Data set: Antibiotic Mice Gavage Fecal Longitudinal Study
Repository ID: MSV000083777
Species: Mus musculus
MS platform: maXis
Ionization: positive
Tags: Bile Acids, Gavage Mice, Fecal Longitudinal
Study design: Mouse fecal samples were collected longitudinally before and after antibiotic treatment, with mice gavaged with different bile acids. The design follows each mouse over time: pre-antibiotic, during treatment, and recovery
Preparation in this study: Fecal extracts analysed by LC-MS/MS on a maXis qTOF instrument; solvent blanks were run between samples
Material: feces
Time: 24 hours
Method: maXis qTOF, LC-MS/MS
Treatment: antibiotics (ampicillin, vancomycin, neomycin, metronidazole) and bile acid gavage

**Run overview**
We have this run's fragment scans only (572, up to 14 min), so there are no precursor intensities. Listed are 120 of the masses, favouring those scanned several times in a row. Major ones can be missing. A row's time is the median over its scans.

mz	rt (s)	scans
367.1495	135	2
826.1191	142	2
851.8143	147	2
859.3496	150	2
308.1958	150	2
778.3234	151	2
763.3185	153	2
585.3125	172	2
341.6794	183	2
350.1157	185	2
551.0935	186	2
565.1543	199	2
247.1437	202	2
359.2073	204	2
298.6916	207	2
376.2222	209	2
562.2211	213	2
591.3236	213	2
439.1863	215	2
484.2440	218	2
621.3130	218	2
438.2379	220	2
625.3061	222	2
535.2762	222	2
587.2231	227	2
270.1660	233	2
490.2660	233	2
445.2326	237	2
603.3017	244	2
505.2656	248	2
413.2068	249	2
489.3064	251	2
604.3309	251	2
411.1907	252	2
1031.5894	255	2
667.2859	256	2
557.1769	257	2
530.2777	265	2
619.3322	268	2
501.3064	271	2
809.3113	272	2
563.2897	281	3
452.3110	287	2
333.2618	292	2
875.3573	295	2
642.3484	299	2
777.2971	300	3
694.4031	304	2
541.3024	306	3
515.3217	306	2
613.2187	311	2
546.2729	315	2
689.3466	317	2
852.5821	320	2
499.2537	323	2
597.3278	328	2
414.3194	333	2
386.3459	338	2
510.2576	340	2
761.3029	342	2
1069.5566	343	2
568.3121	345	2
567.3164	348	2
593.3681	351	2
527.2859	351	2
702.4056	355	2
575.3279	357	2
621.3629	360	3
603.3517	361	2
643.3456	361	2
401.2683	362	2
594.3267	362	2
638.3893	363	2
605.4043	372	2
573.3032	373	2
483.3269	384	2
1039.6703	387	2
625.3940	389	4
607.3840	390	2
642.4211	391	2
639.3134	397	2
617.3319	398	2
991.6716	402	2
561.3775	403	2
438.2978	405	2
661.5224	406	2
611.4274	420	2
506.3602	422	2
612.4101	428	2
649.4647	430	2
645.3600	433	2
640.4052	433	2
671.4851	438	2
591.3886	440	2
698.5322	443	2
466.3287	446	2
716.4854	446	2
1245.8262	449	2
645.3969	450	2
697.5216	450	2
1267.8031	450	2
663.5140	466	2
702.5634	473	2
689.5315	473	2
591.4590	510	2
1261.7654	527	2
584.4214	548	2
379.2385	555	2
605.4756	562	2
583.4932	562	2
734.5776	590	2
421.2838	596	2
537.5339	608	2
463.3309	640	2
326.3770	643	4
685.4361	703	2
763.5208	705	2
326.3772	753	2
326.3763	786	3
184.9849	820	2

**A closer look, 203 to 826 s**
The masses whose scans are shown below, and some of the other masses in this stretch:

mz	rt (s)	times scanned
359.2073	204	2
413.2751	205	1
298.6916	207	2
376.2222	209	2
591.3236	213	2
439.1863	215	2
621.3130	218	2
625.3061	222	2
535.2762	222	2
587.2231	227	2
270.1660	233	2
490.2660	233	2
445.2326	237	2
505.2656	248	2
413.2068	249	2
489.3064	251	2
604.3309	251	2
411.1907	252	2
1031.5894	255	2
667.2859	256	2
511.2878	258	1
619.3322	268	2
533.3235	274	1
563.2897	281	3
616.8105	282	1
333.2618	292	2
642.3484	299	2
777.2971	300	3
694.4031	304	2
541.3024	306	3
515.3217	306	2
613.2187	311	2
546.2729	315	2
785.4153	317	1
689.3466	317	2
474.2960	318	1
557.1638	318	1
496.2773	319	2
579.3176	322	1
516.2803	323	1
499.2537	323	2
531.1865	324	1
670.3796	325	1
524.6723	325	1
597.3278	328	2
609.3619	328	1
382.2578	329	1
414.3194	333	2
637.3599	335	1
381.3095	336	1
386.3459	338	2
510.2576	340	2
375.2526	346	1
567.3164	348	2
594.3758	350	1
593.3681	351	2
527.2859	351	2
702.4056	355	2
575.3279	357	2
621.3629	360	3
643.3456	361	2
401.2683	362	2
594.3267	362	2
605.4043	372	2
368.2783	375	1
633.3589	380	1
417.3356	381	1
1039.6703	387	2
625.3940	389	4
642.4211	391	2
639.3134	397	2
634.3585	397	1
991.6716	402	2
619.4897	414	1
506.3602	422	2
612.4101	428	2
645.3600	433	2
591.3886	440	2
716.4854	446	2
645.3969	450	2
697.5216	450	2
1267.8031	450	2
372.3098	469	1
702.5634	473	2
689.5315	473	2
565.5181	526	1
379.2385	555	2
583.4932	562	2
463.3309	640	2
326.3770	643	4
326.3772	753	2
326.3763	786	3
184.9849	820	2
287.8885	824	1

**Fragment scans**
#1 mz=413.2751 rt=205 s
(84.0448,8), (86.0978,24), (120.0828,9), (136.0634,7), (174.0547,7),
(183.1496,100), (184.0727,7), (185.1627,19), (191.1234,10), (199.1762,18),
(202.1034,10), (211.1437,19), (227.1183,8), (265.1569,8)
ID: Tentative composition C20H37N4O5+.
Peak assignments:
- 84.0448 C4H6NO+
- 174.0547 C10H8NO2+
- 183.1496 C10H19N2O+
- 211.1437 C11H19N2O2+
- 227.1183 C14H15N2O+

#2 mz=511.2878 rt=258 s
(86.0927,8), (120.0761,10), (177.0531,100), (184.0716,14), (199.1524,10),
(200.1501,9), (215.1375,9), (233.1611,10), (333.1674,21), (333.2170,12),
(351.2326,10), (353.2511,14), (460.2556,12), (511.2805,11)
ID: Tentative composition C26H40N4NaO5+. This ion alone may not settle the call.
Peak assignments:
- 120.0761 C3H10N3O2+
- 184.0716 C7H10N3O3+
- 199.1524 C7H20N4NaO+
- 351.2326 C24H31O2+
- 353.2511 C16H34N4NaO3+

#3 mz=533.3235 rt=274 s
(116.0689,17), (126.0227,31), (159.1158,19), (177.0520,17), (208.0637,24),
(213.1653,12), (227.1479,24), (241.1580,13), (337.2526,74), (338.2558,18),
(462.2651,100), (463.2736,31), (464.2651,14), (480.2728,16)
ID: Taurocholic acid, CC(CCC(=O)NCCS(=O)(=O)O)C1CCC2C3C(O)CC4CC(O)CCC4(C)C3CC(O)C12C or a close isomer (C26H45NO7S, [M+NH4]+). Class: Steroids and steroid derivatives.
Candidates for C26H45NO7S [M+NH4]+, with the chance of each:
- Taurocholic acid, CC(CCC(=O)NCCS(=O)(=O)O)C1CCC2C3C(O)CC4CC(O)CCC4(C)C3CC(O)C12C 0.48
- CC(CCC(=O)NCCS(=O)(=O)O)C1CCC2C3(O)CCC4CC(O)CCC4(C)C3CC(O)C12C 0.10
- CC(CCC(=O)NCCS(=O)(=O)O)C1CCC2C3C(O)CC4CC(O)CCC4(C)C3(O)CCC12C 0.07
- taurohyocholic acid, CC(CCC(=O)NCCS(=O)(=O)O)C1CCC2C3C(O)C(O)C4CC(O)CCC4(C)C3CCC12C 0.06
- something else 0.29
Peak assignments:
- 126.0227 C2H8NO3S+
- 159.1158 C12H15+
- 208.0637 C7H14NO4S+
- 241.1580 C17H21O+
- 462.2651 C26H40NO4S+
- 463.2736 C23H43O7S+
- 464.2651 C22H42NO7S+

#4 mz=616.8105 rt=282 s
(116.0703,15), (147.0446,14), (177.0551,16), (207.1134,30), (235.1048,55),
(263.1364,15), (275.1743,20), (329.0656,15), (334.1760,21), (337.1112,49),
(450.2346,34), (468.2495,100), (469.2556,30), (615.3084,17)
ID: Small ions: 116.0703 C5H10NO2+.

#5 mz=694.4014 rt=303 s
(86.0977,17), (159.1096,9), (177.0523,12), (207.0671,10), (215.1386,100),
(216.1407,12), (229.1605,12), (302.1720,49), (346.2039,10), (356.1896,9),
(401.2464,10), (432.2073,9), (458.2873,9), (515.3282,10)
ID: Best formula C39H48FN9O2 as [M+H]+; not identified further.
Peak assignments:
- 229.1605 C13H22FO2+
- 458.2873 C31H37FNO+

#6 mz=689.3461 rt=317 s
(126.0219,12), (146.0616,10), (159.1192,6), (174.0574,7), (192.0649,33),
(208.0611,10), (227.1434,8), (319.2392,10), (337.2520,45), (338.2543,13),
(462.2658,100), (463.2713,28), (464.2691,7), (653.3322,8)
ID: Tentative composition C36H53N2O9S+.
Candidates for C36H52N2O9S [M+H]+, with the chance of each:
- CC(CCC(=O)NCCS(=O)(=O)O)C1CCC2C3C(O)CC4CC(OC(=O)CC5C(=O)Nc6ccccc65)CCC4(C)C3CC(O)C12C (in silico) 0.16
- something else 0.84
Peak assignments:
- 126.0219 C2H8NO3S+
- 159.1192 C9H19S+
- 174.0574 C7H12NO2S+
- 192.0649 C10H10NO3+
- 208.0611 C10H10NO4+
- 227.1434 C16H19O+

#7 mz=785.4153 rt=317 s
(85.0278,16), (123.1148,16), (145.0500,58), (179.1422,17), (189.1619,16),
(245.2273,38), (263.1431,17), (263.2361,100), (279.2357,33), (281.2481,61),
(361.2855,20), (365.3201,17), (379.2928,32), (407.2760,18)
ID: Tentative composition C36H65O18+.
Candidates for C36H64O18 [M+H]+, with the chance of each:
- 17-[(O-glucosyl-(1->2)-glucosyl)oxy]-oleate-glucoside, CC(CCCCCCC=CCCCCCCCC(=O)OC1OC(CO)C(O)C(O)C1O)OC1OC(CO)C(O)C(O)C1OC1OC(CO)C(O)C(O)C1O 0.08
- CCCC(O)CC(=O)OC1C(OC2C(COC(C)=O)OC(OCCC(O)CCCCCCCCCCCC(O)C(=O)O)C(O)C2O)OC(CO)C(O)C1O 0.07
- CC(CCCCCCC=CCCCCCCCC(=O)OCC1OC(O)C(O)C(O)C1O)OC1OC(CO)C(O)C(O)C1OC1OC(CO)C(O)C(O)C1O 0.06
- CCCC(O)CC(=O)OCC1OC(OC2C(COC(C)=O)OC(OCC(O)CCCCCCCCCCCCC(O)C(=O)O)C(O)C2O)C(O)C(O)C1O 0.04
- something else 0.75
Peak assignments:
- 85.0278 C4H5O2+
- 145.0500 C6H9O4+
- 179.1422 C12H19O+
- 245.2273 C18H29+
- 263.1431 C19H19O+
- 263.2361 C18H31O+
- 281.2481 C18H33O2+
- 365.3201 C27H41+
- 407.2760 C24H39O5+

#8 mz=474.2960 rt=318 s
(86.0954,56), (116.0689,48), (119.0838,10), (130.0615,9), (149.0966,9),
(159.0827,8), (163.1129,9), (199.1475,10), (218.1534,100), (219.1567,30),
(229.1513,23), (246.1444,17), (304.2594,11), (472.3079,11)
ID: Tentative composition C26H40N3O5+. This scan alone may not settle the call.
Peak assignments:
- 86.0954 C5H12N+
- 130.0615 C4H8N3O2+
- 149.0966 C10H13O+
- 199.1475 C15H19+
- 218.1534 C14H20NO+
- 246.1444 C10H20N3O4+
- 304.2594 C15H34N3O3+

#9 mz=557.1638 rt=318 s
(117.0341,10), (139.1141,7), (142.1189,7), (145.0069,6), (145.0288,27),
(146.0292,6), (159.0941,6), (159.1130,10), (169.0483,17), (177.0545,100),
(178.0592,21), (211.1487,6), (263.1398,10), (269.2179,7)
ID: C28H29O12+; most likely C28H30O13 as [M+H-H2O]+. No structure assigned. This scan alone may not settle the call.
Peak assignments:
- 117.0341 C8H5O+
- 145.0288 C9H5O2+
- 169.0483 C8H9O4+
- 177.0545 C10H9O3+
- 211.1487 C16H19+

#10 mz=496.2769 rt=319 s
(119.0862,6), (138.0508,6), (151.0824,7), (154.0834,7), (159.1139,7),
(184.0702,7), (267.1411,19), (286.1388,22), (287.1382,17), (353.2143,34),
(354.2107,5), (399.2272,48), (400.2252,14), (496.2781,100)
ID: C26H39N3NaO5+; most likely C26H39N3O5 as [M+Na]+. No structure assigned. Class: Carboxylic acids and derivatives. This ion alone may not settle the call.
Peak assignments:
- 119.0862 C9H11+
- 154.0834 C6H13NNaO2+
- 496.2781 precursor

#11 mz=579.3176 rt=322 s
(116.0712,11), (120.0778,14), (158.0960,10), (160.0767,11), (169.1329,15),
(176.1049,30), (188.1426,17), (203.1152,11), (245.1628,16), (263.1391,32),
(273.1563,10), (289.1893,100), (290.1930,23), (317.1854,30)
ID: C32H43N4O6+; most likely C32H42N4O6 as [M+H]+. No structure assigned.
Peak assignments:
- 116.0712 C5H10NO2+
- 158.0960 C11H12N+
- 169.1329 C9H17N2O+
- 188.1426 C13H18N+
- 263.1391 C14H19N2O3+
- 273.1563 C11H21N4O4+
- 289.1893 C17H25N2O2+
- 317.1854 C18H25N2O3+

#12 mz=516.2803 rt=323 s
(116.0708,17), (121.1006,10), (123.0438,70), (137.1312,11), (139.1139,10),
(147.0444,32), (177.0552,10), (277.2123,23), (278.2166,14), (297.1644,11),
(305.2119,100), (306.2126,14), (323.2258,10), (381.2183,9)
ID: C25H42NO10+; most likely C25H38O10 as [M+NH4]+. No structure assigned. This scan alone may not settle the call.
Peak assignments:
- 121.1006 C9H13+
- 123.0438 C7H7O2+
- 137.1312 C10H17+
- 147.0444 C9H7O2+
- 177.0552 C10H9O3+
- 305.2119 C19H29O3+
- 323.2258 C22H29NO+•

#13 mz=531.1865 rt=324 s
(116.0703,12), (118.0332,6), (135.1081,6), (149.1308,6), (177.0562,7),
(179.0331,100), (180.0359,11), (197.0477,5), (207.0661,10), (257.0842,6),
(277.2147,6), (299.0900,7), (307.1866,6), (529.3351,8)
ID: Tentative composition C27H31O11+.
Peak assignments:
- 179.0331 C9H7O4+
- 207.0661 C11H11O4+
- 299.0900 C17H15O5+

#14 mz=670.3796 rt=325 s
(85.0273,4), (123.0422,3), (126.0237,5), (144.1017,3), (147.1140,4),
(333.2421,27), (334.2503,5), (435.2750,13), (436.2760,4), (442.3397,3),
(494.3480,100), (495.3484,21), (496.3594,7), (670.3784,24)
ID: C34H56NO12+; most likely C34H55NO12 as [M+H]+. No structure assigned.
Candidates for C34H55NO12 [M+H]+, with the chance of each:
- C[N+](C)(C)CC(CC(=O)[O-])OC(=O)CCCCCCCCCCCCCCc1cc(O)cc(OC2OC(C(=O)O)C(O)C(O)C2O)c1 (in silico) 0.22
- something else 0.78
Peak assignments:
- 333.2421 C21H33O3+
- 435.2750 C25H39O6+
- 494.3480 C28H48NO6+
- 670.3784 precursor

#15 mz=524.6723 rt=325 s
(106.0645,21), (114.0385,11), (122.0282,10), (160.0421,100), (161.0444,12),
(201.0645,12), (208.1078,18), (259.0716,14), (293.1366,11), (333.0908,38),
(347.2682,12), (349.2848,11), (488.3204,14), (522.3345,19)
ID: Small ions: 106.0645 C7H8N+.

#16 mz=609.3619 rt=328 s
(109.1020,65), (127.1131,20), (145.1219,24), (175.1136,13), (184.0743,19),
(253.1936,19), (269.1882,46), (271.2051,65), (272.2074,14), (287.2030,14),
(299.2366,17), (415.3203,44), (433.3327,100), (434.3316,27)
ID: C33H53O10+; most likely C33H52O10 as [M+H]+. No structure assigned. Class: Steroids and steroid derivatives.
Peak assignments:
- 109.1020 C8H13+
- 145.1219 C8H17O2+
- 253.1936 C19H25+
- 269.1882 C19H25O+
- 271.2051 C19H27O+
- 299.2366 C21H31O+
- 415.3203 C27H43O3+
- 433.3327 C27H45O4+

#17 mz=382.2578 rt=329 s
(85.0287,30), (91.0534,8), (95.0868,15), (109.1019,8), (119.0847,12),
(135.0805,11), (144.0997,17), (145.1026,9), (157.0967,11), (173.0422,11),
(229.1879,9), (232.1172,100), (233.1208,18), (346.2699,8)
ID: Ion formula C21H36NO5+; adduct and structure open. This scan alone may not settle the call.
Peak assignments:
- 85.0287 C4H5O2+
- 91.0534 C7H7+
- 109.1019 C8H13+
- 119.0847 C9H11+
- 135.0805 C9H11O+
- 232.1172 C10H18NO5+

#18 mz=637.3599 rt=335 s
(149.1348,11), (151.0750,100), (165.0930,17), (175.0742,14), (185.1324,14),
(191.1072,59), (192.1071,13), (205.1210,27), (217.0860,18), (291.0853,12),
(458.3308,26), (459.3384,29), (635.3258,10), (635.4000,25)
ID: Tentative composition C34H53O11+. This ion alone may not settle the call.
Peak assignments:
- 151.0750 C9H11O2+
- 175.0742 C11H11O2+
- 185.1324 C14H17+
- 191.1072 C12H15O2+
- 205.1210 C13H17O2+
- 217.0860 C13H13O3+
- 291.0853 C15H15O6+

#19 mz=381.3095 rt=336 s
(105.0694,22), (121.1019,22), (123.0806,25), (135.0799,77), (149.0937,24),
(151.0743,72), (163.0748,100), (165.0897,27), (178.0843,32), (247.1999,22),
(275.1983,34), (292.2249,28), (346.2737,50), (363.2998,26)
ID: Tentative composition C22H41N2O3+.
Peak assignments:
- 105.0694 C8H9+
- 121.1019 C9H13+
- 123.0806 C8H11O+
- 135.0799 C9H11O+
- 151.0743 C9H11O2+
- 163.0748 C10H11O2+
- 165.0897 C10H13O2+
- 247.1999 C12H27N2O3+
- 292.2249 C18H30NO2+
- 346.2737 C22H36NO2+
- 363.2998 C22H39N2O2+

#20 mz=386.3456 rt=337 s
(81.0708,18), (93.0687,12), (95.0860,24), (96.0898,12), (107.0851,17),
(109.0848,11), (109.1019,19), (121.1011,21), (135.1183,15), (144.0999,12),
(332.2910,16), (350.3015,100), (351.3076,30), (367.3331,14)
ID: Small ions: 121.1011 C9H13+, 109.1019 C8H13+, 107.0851 C8H11+, 95.0860 C7H11+, 81.0708 C6H9+. Tentative formulas, best first: C23H48NOS+, score 0.10.

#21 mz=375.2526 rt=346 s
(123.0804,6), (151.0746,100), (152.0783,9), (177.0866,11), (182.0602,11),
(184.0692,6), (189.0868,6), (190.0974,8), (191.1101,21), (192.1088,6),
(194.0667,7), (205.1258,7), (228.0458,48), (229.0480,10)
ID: Ion formula C23H35O4+; adduct and structure open.
Peak assignments:
- 123.0804 C8H11O+
- 151.0746 C9H11O2+

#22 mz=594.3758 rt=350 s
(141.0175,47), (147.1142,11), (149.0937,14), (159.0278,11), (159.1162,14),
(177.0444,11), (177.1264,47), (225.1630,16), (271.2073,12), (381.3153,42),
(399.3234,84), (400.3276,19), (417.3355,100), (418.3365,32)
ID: Small ions: 159.1162 C12H15+.

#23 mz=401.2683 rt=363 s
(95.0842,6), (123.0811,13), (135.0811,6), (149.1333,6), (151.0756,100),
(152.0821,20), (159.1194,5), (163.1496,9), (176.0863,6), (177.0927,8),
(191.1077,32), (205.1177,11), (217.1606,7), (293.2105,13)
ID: C25H37O4+; most likely C25H36O4 as [M+H]+. No structure assigned.
Candidates for C25H36O4 [M+H]+, with the chance of each:
- 11'-carboxy-gamma-tocotrienol, CC(=CCCC1(C)CCc2cc(O)c(C)c(C)c2O1)CCC=C(C)CCC(=O)O 0.45
- COc1cc(C)c2c(c1)CCC(C)(CCC=C(C)CCC=C(C)CCC(=O)O)O2 (in silico) 0.04
- something else 0.51
Peak assignments:
- 123.0811 C8H11O+
- 135.0811 C9H11O+
- 149.1333 C11H17+
- 151.0756 C9H11O2+
- 152.0821 C9H12O2+•
- 191.1077 C12H15O2+
- 293.2105 C18H29O3+

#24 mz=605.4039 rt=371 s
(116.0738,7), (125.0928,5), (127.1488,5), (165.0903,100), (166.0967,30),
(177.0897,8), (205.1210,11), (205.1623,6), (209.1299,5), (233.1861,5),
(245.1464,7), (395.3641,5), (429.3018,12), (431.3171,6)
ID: Ion formula C35H57O8+; adduct and structure open. Class: Prenol lipids.
Peak assignments:
- 127.1488 C9H19+
- 165.0903 C10H13O2+
- 177.0897 C11H13O2+
- 205.1210 C13H17O2+
- 395.3641 C29H47+
- 429.3018 C27H41O4+
- 431.3171 C27H43O4+

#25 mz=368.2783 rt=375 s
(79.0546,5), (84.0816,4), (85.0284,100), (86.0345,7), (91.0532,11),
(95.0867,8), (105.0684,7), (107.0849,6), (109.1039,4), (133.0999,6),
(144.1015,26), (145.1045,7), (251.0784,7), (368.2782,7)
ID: Ion formula C21H38NO4+; adduct and structure open. Class: Fatty Acyls.
Peak assignments:
- 79.0546 C6H7+
- 84.0816 C5H10N+
- 85.0284 C4H5O2+
- 91.0532 C7H7+
- 107.0849 C8H11+
- 144.1015 C7H14NO2+
- 368.2782 precursor

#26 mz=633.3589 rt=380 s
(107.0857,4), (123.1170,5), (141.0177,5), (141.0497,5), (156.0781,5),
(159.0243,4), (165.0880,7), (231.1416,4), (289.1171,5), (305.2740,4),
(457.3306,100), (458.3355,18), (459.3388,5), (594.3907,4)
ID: Ion formula C33H54NaO10+; adduct and structure open.
Peak assignments:
- 107.0857 C8H11+
- 123.1170 C9H15+
- 141.0177 C6H5O4+
- 165.0880 C8H14NaO2+

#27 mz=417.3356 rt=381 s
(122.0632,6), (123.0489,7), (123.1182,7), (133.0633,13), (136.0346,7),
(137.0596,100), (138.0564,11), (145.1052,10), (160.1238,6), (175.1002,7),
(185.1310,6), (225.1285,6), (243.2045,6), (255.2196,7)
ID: Ion formula C27H45O3+; adduct and structure open.
Peak assignments:
- 137.0596 C8H9O2+
- 185.1310 C14H17+
- 225.1285 C16H17O+

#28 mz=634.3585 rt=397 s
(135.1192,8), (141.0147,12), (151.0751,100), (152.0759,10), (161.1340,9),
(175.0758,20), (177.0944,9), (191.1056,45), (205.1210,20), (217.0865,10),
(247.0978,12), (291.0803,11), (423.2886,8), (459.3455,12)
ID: C34H52NO10+; most likely C34H48O10 as [M+NH4]+. No structure assigned.
Peak assignments:
- 151.0751 C9H11O2+
- 175.0758 C11H11O2+
- 191.1056 C12H15O2+
- 205.1210 C13H17O2+
- 217.0865 C13H13O3+
- 247.0978 C14H15O4+
- 423.2886 C28H39O3+
- 459.3455 C29H47O4+

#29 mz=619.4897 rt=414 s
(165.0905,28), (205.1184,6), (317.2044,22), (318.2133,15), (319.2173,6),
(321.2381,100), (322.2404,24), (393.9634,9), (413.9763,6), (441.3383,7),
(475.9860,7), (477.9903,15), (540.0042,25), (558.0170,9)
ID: Ion formula C36H68NaO6+; adduct and structure open.
Peak assignments:
- 165.0905 C10H13O2+
- 205.1184 C11H18NaO2+
- 321.2381 C18H34NaO3+

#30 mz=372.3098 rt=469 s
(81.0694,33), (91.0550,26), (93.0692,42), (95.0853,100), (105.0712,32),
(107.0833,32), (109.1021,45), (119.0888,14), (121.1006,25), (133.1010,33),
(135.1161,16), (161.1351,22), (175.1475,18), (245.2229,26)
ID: C21H38O4, seen as [M+NH4]+: MG 18:2. Class: monoacylglycerol.
Peak assignments:
- 81.0694 C6H9+
- 91.0550 C7H7+
- 93.0692 C7H9+
- 95.0853 C7H11+
- 109.1021 C8H13+
- 121.1006 C9H13+
- 133.1010 C10H13+
- 135.1161 C10H15+
- 175.1475 C13H19+

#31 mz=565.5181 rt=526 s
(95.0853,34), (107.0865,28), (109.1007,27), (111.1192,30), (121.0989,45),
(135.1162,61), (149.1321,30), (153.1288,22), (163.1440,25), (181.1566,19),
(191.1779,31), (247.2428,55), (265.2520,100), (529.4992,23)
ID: Ion formula C36H69O4+; adduct and structure open. Class: Fatty Acyls.
Peak assignments:
- 95.0853 C7H11+
- 109.1007 C8H13+
- 135.1162 C10H15+
- 149.1321 C11H17+
- 247.2428 C18H31+
- 265.2520 C18H33O+
- 529.4992 C36H65O2+

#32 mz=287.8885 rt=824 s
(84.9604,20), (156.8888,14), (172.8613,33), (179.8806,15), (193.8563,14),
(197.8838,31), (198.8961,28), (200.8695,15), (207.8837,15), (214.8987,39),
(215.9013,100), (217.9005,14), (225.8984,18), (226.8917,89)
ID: Tentative composition C4H5Cl2KNO5S+.

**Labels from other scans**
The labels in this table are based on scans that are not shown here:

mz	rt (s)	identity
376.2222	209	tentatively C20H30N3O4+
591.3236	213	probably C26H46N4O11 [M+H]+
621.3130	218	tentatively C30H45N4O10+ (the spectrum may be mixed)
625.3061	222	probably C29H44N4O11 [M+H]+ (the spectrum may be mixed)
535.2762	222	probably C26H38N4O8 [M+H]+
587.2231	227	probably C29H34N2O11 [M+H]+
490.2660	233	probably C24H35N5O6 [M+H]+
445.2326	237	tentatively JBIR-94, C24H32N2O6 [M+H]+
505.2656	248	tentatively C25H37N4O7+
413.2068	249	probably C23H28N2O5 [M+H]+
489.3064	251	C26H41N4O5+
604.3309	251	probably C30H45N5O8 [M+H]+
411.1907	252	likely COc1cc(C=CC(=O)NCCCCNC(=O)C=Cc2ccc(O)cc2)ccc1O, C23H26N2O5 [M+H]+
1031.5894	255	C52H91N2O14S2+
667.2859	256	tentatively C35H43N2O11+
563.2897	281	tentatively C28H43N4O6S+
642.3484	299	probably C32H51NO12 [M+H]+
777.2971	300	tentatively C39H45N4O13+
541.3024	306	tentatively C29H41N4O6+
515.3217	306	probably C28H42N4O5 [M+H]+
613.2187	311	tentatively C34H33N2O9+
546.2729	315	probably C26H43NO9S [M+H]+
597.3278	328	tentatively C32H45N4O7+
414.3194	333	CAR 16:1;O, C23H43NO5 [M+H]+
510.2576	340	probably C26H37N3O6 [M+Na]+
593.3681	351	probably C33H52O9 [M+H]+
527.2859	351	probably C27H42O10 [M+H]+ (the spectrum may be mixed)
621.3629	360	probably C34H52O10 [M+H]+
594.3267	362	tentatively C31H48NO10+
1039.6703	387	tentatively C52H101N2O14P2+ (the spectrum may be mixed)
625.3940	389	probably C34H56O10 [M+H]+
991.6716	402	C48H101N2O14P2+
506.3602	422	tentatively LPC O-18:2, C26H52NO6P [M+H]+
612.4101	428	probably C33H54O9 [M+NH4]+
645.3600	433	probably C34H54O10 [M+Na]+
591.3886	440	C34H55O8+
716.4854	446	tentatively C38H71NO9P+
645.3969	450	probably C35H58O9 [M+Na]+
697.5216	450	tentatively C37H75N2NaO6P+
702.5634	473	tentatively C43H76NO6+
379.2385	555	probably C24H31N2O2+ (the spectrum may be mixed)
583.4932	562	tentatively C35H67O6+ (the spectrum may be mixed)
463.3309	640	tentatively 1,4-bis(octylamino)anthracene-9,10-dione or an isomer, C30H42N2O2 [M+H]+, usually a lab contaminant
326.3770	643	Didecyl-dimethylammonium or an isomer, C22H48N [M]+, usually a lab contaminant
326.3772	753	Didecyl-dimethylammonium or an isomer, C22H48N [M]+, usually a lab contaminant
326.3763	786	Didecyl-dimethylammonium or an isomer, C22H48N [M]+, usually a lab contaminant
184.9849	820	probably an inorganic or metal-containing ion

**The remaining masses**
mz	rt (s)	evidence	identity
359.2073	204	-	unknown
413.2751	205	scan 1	tentatively C20H37N4O5+
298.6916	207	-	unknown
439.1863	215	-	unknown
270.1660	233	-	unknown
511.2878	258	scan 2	tentatively C26H40N4NaO5+
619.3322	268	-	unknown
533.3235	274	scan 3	Taurocholic acid or an isomer, C26H45NO7S [M+NH4]+
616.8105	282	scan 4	unknown
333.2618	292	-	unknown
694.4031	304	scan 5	probably C39H48FN9O2 [M+H]+
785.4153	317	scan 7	tentatively C36H65O18+
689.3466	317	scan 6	tentatively C36H53N2O9S+
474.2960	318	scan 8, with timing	probably [M+H]+ of the molecule that gives 496.2773 (C26H39N3O5)
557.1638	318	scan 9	probably C28H30O13 [M+H-H2O]+
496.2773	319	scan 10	probably C26H39N3O5 [M+Na]+
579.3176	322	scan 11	probably C32H42N4O6 [M+H]+
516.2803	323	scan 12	probably C25H38O10 [M+NH4]+
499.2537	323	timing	probably [M+H]+ of the molecule that gives 516.2803 (C25H38O10)
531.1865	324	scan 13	tentatively C27H31O11+
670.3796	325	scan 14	probably C34H55NO12 [M+H]+
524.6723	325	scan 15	unknown
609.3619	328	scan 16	probably C33H52O10 [M+H]+
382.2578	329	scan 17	probably C21H36NO5+
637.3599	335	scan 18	tentatively C34H53O11+
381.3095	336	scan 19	tentatively C22H41N2O3+
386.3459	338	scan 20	unknown
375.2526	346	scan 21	C23H35O4+
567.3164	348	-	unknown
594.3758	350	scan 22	unknown
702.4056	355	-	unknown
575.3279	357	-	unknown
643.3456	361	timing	probably [M+Na]+ of the molecule that gives 621.3629 (C34H52O10)
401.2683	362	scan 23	probably C25H36O4 [M+H]+
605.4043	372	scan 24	C35H57O8+
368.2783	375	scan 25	C21H38NO4+
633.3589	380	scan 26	C33H54NaO10+
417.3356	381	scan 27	C27H45O3+
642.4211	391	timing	probably [M+NH4]+ of the molecule that gives 625.3940 (C34H56O10)
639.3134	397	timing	probably [M+Na]+ of the molecule that gives 634.3585 (C34H48O10)
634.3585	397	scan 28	probably C34H48O10 [M+NH4]+
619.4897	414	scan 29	C36H68NaO6+
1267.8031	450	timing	probably [2M+Na]+ of the molecule that gives 645.3969 (C35H58O9)
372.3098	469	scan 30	putatively MG 18:2, C21H38O4 [M+NH4]+
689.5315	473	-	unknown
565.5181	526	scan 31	C36H69O4+
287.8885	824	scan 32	tentatively C4H5Cl2KNO5S+

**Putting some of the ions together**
- At 319 s, 2 masses probably come from one molecule, C26H39N3O5: 496.2773 [M+Na]+ and 474.2960 [M+H]+.
- At 323 s, 2 masses probably come from one molecule, C25H38O10: 516.2803 [M+NH4]+ and 499.2537 [M+H]+.
- At 360 s, 2 masses probably come from one molecule, C34H52O10: 621.3629 [M+H]+ and 643.3456 [M+Na]+.
- At 389 s, 2 masses probably come from one molecule, C34H56O10: 625.3940 [M+H]+ and 642.4211 [M+NH4]+.
- At 397 s, 2 masses probably come from one molecule, C34H48O10: 634.3585 [M+NH4]+ and 639.3134 [M+Na]+.
- At 450 s, 2 masses probably come from one molecule, C35H58O9: 645.3969 [M+Na]+ and 1267.8031 [2M+Na]+.